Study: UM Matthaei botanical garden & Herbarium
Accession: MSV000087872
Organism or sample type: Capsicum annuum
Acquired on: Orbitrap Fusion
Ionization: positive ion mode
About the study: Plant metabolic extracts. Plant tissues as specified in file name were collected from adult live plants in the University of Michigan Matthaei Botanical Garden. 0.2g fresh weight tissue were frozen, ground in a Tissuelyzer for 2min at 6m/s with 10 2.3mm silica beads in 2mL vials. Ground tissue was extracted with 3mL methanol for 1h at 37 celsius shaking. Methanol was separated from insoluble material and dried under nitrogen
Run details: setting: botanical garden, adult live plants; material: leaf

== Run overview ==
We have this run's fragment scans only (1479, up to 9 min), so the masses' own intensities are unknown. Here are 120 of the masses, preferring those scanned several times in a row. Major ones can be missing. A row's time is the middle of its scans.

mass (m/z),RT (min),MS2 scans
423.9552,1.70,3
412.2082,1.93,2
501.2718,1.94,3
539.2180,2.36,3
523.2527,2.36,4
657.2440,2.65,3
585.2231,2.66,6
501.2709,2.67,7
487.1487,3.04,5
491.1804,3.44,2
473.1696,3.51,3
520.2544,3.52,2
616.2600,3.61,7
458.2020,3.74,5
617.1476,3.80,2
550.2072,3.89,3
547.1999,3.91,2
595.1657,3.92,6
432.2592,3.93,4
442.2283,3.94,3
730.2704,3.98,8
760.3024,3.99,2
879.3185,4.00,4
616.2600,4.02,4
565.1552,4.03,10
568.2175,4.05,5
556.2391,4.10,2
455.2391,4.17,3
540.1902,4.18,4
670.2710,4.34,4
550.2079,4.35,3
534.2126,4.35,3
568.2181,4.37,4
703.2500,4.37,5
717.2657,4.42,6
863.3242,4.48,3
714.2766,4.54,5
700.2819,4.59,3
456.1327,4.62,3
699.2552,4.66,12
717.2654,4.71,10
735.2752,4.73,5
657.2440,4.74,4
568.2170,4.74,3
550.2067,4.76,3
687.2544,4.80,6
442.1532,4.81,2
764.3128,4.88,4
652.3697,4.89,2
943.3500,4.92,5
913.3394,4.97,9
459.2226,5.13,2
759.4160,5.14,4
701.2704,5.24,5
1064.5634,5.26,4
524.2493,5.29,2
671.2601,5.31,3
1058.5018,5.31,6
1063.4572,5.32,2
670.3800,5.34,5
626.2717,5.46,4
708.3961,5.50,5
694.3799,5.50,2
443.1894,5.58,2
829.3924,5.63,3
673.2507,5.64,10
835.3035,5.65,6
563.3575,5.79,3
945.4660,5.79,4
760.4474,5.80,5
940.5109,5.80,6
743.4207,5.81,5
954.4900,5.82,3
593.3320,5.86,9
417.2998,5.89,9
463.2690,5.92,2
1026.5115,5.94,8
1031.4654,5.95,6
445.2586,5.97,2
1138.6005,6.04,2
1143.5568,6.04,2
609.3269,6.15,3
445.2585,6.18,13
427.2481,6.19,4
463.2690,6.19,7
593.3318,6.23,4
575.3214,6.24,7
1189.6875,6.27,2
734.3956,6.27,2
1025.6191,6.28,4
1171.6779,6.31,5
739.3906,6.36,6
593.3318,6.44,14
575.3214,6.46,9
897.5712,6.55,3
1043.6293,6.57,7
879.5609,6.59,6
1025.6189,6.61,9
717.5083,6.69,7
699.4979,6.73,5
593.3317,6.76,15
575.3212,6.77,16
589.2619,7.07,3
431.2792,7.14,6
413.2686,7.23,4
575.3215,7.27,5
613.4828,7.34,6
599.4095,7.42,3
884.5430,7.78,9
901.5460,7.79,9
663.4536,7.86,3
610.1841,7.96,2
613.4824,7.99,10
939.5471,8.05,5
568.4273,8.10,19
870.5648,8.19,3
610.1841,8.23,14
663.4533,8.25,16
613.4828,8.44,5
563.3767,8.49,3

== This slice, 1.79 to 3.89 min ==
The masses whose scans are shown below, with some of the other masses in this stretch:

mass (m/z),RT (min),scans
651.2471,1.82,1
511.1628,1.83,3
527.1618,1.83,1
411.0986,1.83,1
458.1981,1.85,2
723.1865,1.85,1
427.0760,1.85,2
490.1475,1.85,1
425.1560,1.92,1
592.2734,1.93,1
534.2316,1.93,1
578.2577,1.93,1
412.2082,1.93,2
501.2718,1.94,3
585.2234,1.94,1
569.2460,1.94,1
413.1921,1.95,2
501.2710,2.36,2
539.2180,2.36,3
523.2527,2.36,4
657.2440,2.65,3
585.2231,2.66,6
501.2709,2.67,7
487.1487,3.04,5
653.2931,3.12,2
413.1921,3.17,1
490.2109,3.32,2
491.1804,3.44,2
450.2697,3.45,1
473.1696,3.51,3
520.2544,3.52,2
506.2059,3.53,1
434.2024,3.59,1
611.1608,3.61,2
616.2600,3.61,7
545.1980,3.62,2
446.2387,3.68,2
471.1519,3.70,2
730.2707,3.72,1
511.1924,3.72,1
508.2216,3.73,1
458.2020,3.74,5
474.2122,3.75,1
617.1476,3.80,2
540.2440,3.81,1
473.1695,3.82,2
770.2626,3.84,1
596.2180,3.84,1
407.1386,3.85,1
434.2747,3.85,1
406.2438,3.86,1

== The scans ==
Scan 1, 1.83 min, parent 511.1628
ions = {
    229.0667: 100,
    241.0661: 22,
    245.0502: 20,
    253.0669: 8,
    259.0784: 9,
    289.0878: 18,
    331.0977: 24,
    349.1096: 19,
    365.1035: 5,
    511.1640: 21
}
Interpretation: Ion formula probably C18H32NaO15+. This ion alone may not settle the call.

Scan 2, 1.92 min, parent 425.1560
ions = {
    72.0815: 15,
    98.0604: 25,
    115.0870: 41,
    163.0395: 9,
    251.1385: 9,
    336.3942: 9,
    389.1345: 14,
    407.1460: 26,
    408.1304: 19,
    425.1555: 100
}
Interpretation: Likely formula C19H24N2O9 ([M+H]+, ion C19H25N2O9+). (p = 0.86).
Peak assignments: 72.0815 = C4H10N+ | 98.0604 = C5H8NO+ | 115.0870 = C5H11N2O+ | 163.0395 = C9H7O3+ | 251.1385 = C13H19N2O3+ | 389.1345 = C19H21N2O7+ loss of 2 H2O | 407.1460 = C19H23N2O8+ loss of H2O | 425.1555 = precursor

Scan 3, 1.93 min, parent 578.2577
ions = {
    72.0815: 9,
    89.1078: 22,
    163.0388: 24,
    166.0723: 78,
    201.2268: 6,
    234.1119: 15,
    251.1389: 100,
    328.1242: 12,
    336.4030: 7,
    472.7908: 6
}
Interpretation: Fragments with one fitting formula: 166.0723 C6H8N5O+, 89.1078 C4H13N2+.

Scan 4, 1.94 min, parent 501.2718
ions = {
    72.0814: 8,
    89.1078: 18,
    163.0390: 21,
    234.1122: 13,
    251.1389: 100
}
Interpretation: Ion formula C26H37N4O6+; adduct and structure open. (p = 0.97). Class: Cinnamic acids and derivatives.
Peak assignments: 72.0814 = C4H10N+ | 89.1078 = C4H13N2+ | 163.0390 = C9H7O3+ | 234.1122 = C13H16NO3+ | 251.1389 = C13H19N2O3+

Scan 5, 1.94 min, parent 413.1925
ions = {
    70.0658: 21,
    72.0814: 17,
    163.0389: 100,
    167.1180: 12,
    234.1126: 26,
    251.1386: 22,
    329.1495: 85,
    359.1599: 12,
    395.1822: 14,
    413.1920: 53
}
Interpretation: Likely formula C19H28N2O8 ([M+H]+, ion C19H29N2O8+). (p = 0.94).
Peak assignments: 70.0658 = C4H8N+ | 72.0814 = C4H10N+ | 163.0389 = C9H7O3+ | 167.1180 = C9H15N2O+ | 234.1126 = C13H16NO3+ | 251.1386 = C13H19N2O3+ | 329.1495 = C18H21N2O4+ | 359.1599 = C19H23N2O5+ loss of 3 H2O | 395.1822 = C19H27N2O7+ loss of H2O | 413.1920 = precursor
Chance of each structure for C19H28N2O8 [M+H]+: O=C(C=Cc1ccc(O)c(O)c1)NCCCCNCC(=O)C(O)C(O)C(O)CO (in silico) 0.17 | other 0.83

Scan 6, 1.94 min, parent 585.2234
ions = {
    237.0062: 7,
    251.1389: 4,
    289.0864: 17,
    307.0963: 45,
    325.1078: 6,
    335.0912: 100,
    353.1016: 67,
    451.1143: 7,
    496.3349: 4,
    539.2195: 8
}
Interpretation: Formula candidates: C33H33N2O8+, score 0.88. The first would be C33H32N2O8 as [M+H]+. Under C33H33N2O8+: assigned ions: 539.2195 C32H31N2O6+, 451.1143 C23H19N2O8+, 353.1016 C20H17O6+, 335.0912 C20H15O5+, 325.1078 C19H17O5+, 307.0963 C19H15O4+, 289.0864 C19H13O3+.

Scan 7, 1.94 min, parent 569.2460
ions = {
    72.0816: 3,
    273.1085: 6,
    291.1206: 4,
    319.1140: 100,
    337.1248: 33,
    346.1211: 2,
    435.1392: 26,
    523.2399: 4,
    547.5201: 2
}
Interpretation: Formula candidates: C25H37N4O11+, score 0.09.

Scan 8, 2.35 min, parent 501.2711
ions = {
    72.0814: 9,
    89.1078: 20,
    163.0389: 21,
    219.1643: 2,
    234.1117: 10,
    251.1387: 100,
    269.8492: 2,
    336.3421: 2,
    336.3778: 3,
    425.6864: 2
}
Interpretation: Ion formula C26H37N4O6+; adduct and structure open. (p = 0.97). Class: Cinnamic acids and derivatives.
Peak assignments: 72.0814 = C4H10N+ | 89.1078 = C4H13N2+ | 163.0389 = C9H7O3+ | 234.1117 = C13H16NO3+ | 251.1387 = C13H19N2O3+

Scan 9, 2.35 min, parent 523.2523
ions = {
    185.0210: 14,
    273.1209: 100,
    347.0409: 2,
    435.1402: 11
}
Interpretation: Ion formula C26H36N4NaO6+; adduct and structure open. This ion alone may not settle the call. (p = 0.95).
Peak assignments: 185.0210 = C9H6NaO3+ | 273.1209 = C13H18N2NaO3+

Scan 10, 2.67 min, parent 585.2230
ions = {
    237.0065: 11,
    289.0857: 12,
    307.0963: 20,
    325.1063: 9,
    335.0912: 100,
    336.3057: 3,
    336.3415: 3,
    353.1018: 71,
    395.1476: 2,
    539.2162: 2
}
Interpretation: Formula candidates: C25H37N4O10S+, score 0.19; C28H38N2NaO8S+, score 0.12.

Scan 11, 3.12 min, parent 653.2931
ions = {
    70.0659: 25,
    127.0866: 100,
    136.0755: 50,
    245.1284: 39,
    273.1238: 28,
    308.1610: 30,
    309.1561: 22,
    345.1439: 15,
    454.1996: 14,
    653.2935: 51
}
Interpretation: Fragments with one fitting formula: 136.0755 C8H10NO+, 127.0866 C6H11N2O+. Possible markers: 136.0755 (tyrosine immonium).

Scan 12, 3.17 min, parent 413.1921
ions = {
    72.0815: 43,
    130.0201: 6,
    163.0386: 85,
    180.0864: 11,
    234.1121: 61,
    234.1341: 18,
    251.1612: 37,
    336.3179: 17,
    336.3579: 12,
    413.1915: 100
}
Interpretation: Likely formula C19H28N2O8 ([M+H]+, ion C19H29N2O8+). (p = 0.78).
Peak assignments: 72.0815 = C4H10N+ | 163.0386 = C9H7O3+ | 180.0864 = C6H14NO5+ | 234.1121 = C13H16NO3+ | 234.1341 = C10H20NO5+ | 251.1612 = C10H23N2O5+ | 413.1915 = precursor
Chance of each structure for C19H28N2O8 [M+H]+: O=C(C=Cc1ccc(O)c(O)c1)NCCCCNCC(=O)C(O)C(O)C(O)CO (in silico) 0.17 | NCCCCN(C(=O)C=Cc1ccc(O)c(O)c1)C1OC(CO)C(O)C(O)C1O 0.06 | other 0.77

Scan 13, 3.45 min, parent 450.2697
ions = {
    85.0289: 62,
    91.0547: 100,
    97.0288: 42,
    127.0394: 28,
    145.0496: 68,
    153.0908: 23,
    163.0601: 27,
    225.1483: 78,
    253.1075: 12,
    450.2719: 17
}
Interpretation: Likely formula C21H36O9 ([M+NH4]+, ion C21H40NO9+). This scan alone may not settle the call. (p = 0.90).
Peak assignments: 85.0289 = C4H5O2+ | 91.0547 = C7H7+ | 97.0288 = C5H5O2+ | 127.0394 = C6H7O3+ | 145.0496 = C6H9O4+ | 153.0908 = C9H13O2+ | 163.0601 = C6H11O5+ | 225.1483 = C13H21O3+ | 450.2719 = precursor

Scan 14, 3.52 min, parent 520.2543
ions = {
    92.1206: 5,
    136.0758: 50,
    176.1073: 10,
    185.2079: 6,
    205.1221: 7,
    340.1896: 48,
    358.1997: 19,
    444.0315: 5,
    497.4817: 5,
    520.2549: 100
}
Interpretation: Ion formula C27H38NO9+; adduct and structure open. (p = 0.99).
Peak assignments: 136.0758 = C8H10NO+ | 176.1073 = C11H14NO+ | 205.1221 = C13H17O2+ | 358.1997 = C18H30O7+• | 520.2549 = precursor

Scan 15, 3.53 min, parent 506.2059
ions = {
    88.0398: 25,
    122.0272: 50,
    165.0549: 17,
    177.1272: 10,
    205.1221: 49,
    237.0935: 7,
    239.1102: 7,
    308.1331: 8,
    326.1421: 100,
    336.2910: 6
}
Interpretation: Mass differences fit C6H12O6 to 326.1421. Fragments with one fitting formula: 88.0398 C3H6NO2+.

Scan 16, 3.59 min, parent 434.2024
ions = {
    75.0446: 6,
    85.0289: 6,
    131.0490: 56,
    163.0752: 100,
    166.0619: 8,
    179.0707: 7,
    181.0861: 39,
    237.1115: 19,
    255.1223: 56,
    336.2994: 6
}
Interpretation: Tentatively COc1cc(C=CCO)ccc1OC(CO)COC1OC(CO)C(O)C(O)C1O or a related isomer (C19H28O10, [M+NH4]+). (p = 0.52).
Peak assignments: 75.0446 = C3H7O2+ | 85.0289 = C4H5O2+ | 131.0490 = C9H7O+ | 163.0752 = C10H11O2+ | 179.0707 = C10H11O3+ | 181.0861 = C10H13O3+ | 237.1115 = C13H17O4+ | 255.1223 = C13H19O5+
Chance of each structure for C19H28O10 [M+NH4]+: COc1cc(C=CCO)ccc1OC(CO)COC1OC(CO)C(O)C(O)C1O 0.28 | COc1cc(C=CCOC(CO)COC2OC(CO)C(O)C(O)C2O)ccc1O 0.13 | other 0.59

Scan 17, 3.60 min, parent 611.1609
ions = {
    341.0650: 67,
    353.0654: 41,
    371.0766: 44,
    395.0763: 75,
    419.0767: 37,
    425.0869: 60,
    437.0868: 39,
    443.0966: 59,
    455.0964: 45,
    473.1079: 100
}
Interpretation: Ion formula C27H31O16+; adduct and structure open. (p = 1.00).
Peak assignments: 341.0650 = C18H13O7+ | 353.0654 = C19H13O7+ | 371.0766 = C19H15O8+ | 443.0966 = C22H19O10+ | 473.1079 = C23H21O11+

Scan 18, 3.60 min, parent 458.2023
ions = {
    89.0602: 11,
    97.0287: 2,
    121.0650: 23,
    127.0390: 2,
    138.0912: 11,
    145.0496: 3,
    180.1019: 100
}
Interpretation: Ion formula C21H32NO10+; adduct and structure open. (p = 0.96).
Peak assignments: 89.0602 = C4H9O2+ | 121.0650 = C8H9O+ | 138.0912 = C8H12NO+ | 180.1019 = C10H14NO2+

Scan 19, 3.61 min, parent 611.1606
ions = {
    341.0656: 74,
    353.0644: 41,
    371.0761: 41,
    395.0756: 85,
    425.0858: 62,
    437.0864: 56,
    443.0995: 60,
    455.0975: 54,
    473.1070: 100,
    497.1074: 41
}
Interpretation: Ion formula C27H31O16+; adduct and structure open.

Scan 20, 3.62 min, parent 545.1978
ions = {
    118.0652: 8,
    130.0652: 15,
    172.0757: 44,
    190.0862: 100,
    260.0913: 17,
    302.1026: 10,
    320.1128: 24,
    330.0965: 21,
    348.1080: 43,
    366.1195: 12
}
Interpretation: Fragments with one fitting formula: 130.0652 C9H8N+, 118.0652 C8H8N+.

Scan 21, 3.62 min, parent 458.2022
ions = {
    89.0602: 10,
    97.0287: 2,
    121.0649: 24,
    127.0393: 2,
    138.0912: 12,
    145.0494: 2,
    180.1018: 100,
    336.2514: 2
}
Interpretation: Ion formula C21H32NO10+; adduct and structure open. (p = 0.96).
Peak assignments: 89.0602 = C4H9O2+ | 121.0649 = C8H9O+ | 138.0912 = C8H12NO+ | 180.1018 = C10H14NO2+

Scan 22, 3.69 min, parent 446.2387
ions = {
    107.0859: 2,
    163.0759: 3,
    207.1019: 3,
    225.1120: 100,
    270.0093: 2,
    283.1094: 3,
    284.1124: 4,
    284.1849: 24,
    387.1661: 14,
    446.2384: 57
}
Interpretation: Ion formula probably C21H36NO9+. This ion alone may not settle the call. (p = 0.56).
Peak assignments: 225.1120 = C12H17O4+ | 284.1124 = C13H18NO6+ | 284.1849 = C15H26NO4+ | 387.1661 = C18H27O9+ loss of C3H9N | 446.2384 = precursor

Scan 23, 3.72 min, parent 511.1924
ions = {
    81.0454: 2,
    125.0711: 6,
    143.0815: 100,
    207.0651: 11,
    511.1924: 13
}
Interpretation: Ion formula probably C23H31N2O11+. This ion alone may not settle the call. (p = 0.67).
Peak assignments: 125.0711 = C6H9N2O+ | 143.0815 = C6H11N2O2+ | 207.0651 = C11H11O4+ | 511.1924 = precursor

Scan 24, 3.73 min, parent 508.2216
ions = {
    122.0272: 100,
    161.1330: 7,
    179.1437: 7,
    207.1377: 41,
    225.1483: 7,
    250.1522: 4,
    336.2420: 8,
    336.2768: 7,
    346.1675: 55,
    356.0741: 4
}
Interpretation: Ion formula probably C22H38NO10S+. (p = 0.61).
Peak assignments: 122.0272 = C3H8NO2S+ | 161.1330 = C12H17+ | 179.1437 = C12H19O+ | 207.1377 = C13H19O2+ | 225.1483 = C13H21O3+ | 346.1675 = C16H28NO5S+

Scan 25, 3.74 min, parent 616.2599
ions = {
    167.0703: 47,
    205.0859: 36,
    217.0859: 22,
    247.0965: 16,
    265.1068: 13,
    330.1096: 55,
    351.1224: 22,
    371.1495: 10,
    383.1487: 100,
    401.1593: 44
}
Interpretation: Likely formula C28H38O14 ([M+NH4]+, ion C28H42NO14+). (p = 0.99). Class: Lignan glycosides.
Peak assignments: 167.0703 = C9H11O3+ | 205.0859 = C12H13O3+ | 217.0859 = C13H13O3+ | 247.0965 = C14H15O4+ | 265.1068 = C14H17O5+ | 330.1096 = C18H18O6+•

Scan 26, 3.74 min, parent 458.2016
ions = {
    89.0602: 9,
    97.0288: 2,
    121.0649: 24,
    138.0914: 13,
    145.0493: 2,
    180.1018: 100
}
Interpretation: Ion formula C21H32NO10+; adduct and structure open. (p = 0.96).
Peak assignments: 89.0602 = C4H9O2+ | 121.0649 = C8H9O+ | 138.0914 = C8H12NO+ | 180.1018 = C10H14NO2+

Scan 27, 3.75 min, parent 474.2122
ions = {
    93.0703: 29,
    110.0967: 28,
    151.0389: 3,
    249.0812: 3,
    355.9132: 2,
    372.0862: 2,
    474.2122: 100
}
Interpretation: Ion formula probably C25H32NO8+. This ion alone may not settle the call. (p = 0.54).
Peak assignments: 93.0703 = C7H9+ | 110.0967 = C7H12N+ | 151.0389 = C8H7O3+ | 474.2122 = precursor

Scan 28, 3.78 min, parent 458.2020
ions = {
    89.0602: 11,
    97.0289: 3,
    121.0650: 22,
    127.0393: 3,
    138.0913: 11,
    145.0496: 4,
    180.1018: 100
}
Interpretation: Ion formula C21H32NO10+; adduct and structure open. (p = 0.96).
Peak assignments: 89.0602 = C4H9O2+ | 121.0650 = C8H9O+ | 138.0913 = C8H12NO+ | 145.0496 = C6H9O4+ | 180.1018 = C10H14NO2+

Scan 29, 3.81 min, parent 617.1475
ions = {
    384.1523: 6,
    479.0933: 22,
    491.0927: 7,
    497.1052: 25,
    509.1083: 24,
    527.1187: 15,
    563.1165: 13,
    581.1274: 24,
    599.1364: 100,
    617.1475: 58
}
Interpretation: Likely Vicenin 2, O=c1cc(-c2ccc(O)cc2)oc2c(C3OC(CO)C(O)C(O)C3O)c(O)c(C3OC(CO)C(O)C(O)C3O)c(O)c12 (C27H30O15, [M+Na]+). (p = 0.82). Class: Flavonoids.
Peak assignments: 497.1052 = C23H22NaO11+ | 509.1083 = C26H21O11+ | 527.1187 = C26H23O12+ | 599.1364 = C27H28NaO14+ loss of H2O | 617.1475 = precursor
Chance of each structure for C27H30O15 [M+Na]+: Vicenin 2, O=c1cc(-c2ccc(O)cc2)oc2c(C3OC(CO)C(O)C(O)C3O)c(O)c(C3OC(CO)C(O)C(O)C3O)c(O)c12 0.82 | O=c1c(-c2ccc(O)cc2)coc2c(C3OC(CO)C(O)C(O)C3O)c(O)c(C3OC(CO)C(O)C(O)C3O)c(O)c12 0.04 | other 0.14

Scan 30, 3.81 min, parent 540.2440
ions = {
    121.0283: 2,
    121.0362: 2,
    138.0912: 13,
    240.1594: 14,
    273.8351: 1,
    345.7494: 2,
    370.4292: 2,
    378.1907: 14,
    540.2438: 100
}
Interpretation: Ion formula probably C26H38NO11+. (p = 0.51).
Peak assignments: 121.0283 = C7H5O2+ | 138.0912 = C8H12NO+ | 240.1594 = C13H22NO3+ | 378.1907 = C20H28NO6+ | 540.2438 = precursor

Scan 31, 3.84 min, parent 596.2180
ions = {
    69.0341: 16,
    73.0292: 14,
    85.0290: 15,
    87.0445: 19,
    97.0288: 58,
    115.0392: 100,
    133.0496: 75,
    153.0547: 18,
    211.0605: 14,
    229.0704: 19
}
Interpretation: Likely formula C24H34O16 ([M+NH4]+, ion C24H38NO16+). (p = 0.98).
Peak assignments: 69.0341 = C4H5O+ | 73.0292 = C3H5O2+ | 85.0290 = C4H5O2+ | 87.0445 = C4H7O2+ | 97.0288 = C5H5O2+ | 115.0392 = C5H7O3+ | 133.0496 = C5H9O4+ | 153.0547 = C8H9O3+ | 211.0605 = C10H11O5+ | 229.0704 = C10H13O6+

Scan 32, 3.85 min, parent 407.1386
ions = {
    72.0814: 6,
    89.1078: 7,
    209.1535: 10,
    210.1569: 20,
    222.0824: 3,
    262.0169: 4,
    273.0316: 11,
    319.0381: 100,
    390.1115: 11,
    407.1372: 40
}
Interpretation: Formula candidates: C18H23N4O5S+, score 0.72. The first would be C18H22N4O5S as [M+H]+. Under C18H23N4O5S+: assigned ions: 390.1115 C18H20N3O5S+, 319.0381 C14H11N2O5S+, 262.0169 C12H8NO4S+, 89.1078 C4H13N2+, 72.0814 C4H10N+. Mass differences fit NH3 to 390.1115.

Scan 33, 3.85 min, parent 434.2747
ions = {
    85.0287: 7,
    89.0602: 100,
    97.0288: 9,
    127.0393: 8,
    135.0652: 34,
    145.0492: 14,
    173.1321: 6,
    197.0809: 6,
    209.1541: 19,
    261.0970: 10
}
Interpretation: Likely formula C21H36O8 ([M+NH4]+, ion C21H40NO8+). This scan alone may not settle the call. (p = 0.89).
Peak assignments: 85.0287 = C4H5O2+ | 89.0602 = C4H9O2+ | 97.0288 = C5H5O2+ | 127.0393 = C6H7O3+ | 135.0652 = C5H11O4+ | 145.0492 = C6H9O4+ | 173.1321 = C13H17+ | 197.0809 = C10H13O4+ | 209.1541 = C13H21O2+ | 261.0970 = C11H17O7+

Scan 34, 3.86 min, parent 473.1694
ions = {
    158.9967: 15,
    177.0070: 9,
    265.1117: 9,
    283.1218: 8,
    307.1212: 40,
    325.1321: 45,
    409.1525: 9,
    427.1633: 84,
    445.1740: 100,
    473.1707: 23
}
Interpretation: Likely metal adduct ion. (p = 0.50)

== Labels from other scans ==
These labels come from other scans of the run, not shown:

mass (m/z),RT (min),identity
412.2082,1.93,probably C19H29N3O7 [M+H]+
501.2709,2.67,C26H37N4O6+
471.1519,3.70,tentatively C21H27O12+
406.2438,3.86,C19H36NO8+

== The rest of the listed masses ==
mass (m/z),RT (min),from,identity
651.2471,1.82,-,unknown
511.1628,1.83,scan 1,tentatively C18H32NaO15+
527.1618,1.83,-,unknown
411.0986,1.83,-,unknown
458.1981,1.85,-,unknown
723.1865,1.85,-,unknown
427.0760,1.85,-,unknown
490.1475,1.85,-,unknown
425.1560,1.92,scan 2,probably C19H24N2O9 [M+H]+
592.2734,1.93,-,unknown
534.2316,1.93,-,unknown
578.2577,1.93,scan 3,unknown
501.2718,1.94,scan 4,C26H37N4O6+
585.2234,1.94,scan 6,unknown
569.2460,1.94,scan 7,unknown
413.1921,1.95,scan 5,probably C19H28N2O8 [M+H]+
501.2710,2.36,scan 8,C26H37N4O6+
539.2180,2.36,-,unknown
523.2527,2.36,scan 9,probably C26H36N4NaO6+
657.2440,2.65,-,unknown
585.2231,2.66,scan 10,unknown
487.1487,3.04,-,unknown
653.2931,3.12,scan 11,unknown
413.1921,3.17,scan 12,probably C19H28N2O8 [M+H]+
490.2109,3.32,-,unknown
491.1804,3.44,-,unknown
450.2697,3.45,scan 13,probably C21H36O9 [M+NH4]+
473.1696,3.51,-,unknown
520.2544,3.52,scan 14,C27H38NO9+
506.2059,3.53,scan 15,unknown
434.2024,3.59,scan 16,"tentatively COc1cc(C=CCO)ccc1OC(CO)COC1OC(CO)C(O)C(O)C1O or an isomer, C19H28O10 [M+NH4]+"
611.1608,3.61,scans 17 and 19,C27H31O16+
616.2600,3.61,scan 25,probably C28H38O14 [M+NH4]+
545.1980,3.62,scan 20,unknown
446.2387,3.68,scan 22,tentatively C21H36NO9+
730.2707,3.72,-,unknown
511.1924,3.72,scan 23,tentatively C23H31N2O11+
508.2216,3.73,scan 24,tentatively C22H38NO10S+
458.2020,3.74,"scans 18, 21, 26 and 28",C21H32NO10+
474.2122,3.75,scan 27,tentatively C25H32NO8+
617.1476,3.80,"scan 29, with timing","likely Vicenin 2, C27H30O15 [M+Na]+, though it may just be [M+K]+ of the molecule that gives 596.2180 (C24H34O16)"
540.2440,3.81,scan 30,tentatively C26H38NO11+
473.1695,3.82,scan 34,probably a metal adduct ion
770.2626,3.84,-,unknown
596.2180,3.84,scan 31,probably C24H34O16 [M+NH4]+
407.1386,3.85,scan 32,unknown
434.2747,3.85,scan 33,probably C21H36O8 [M+NH4]+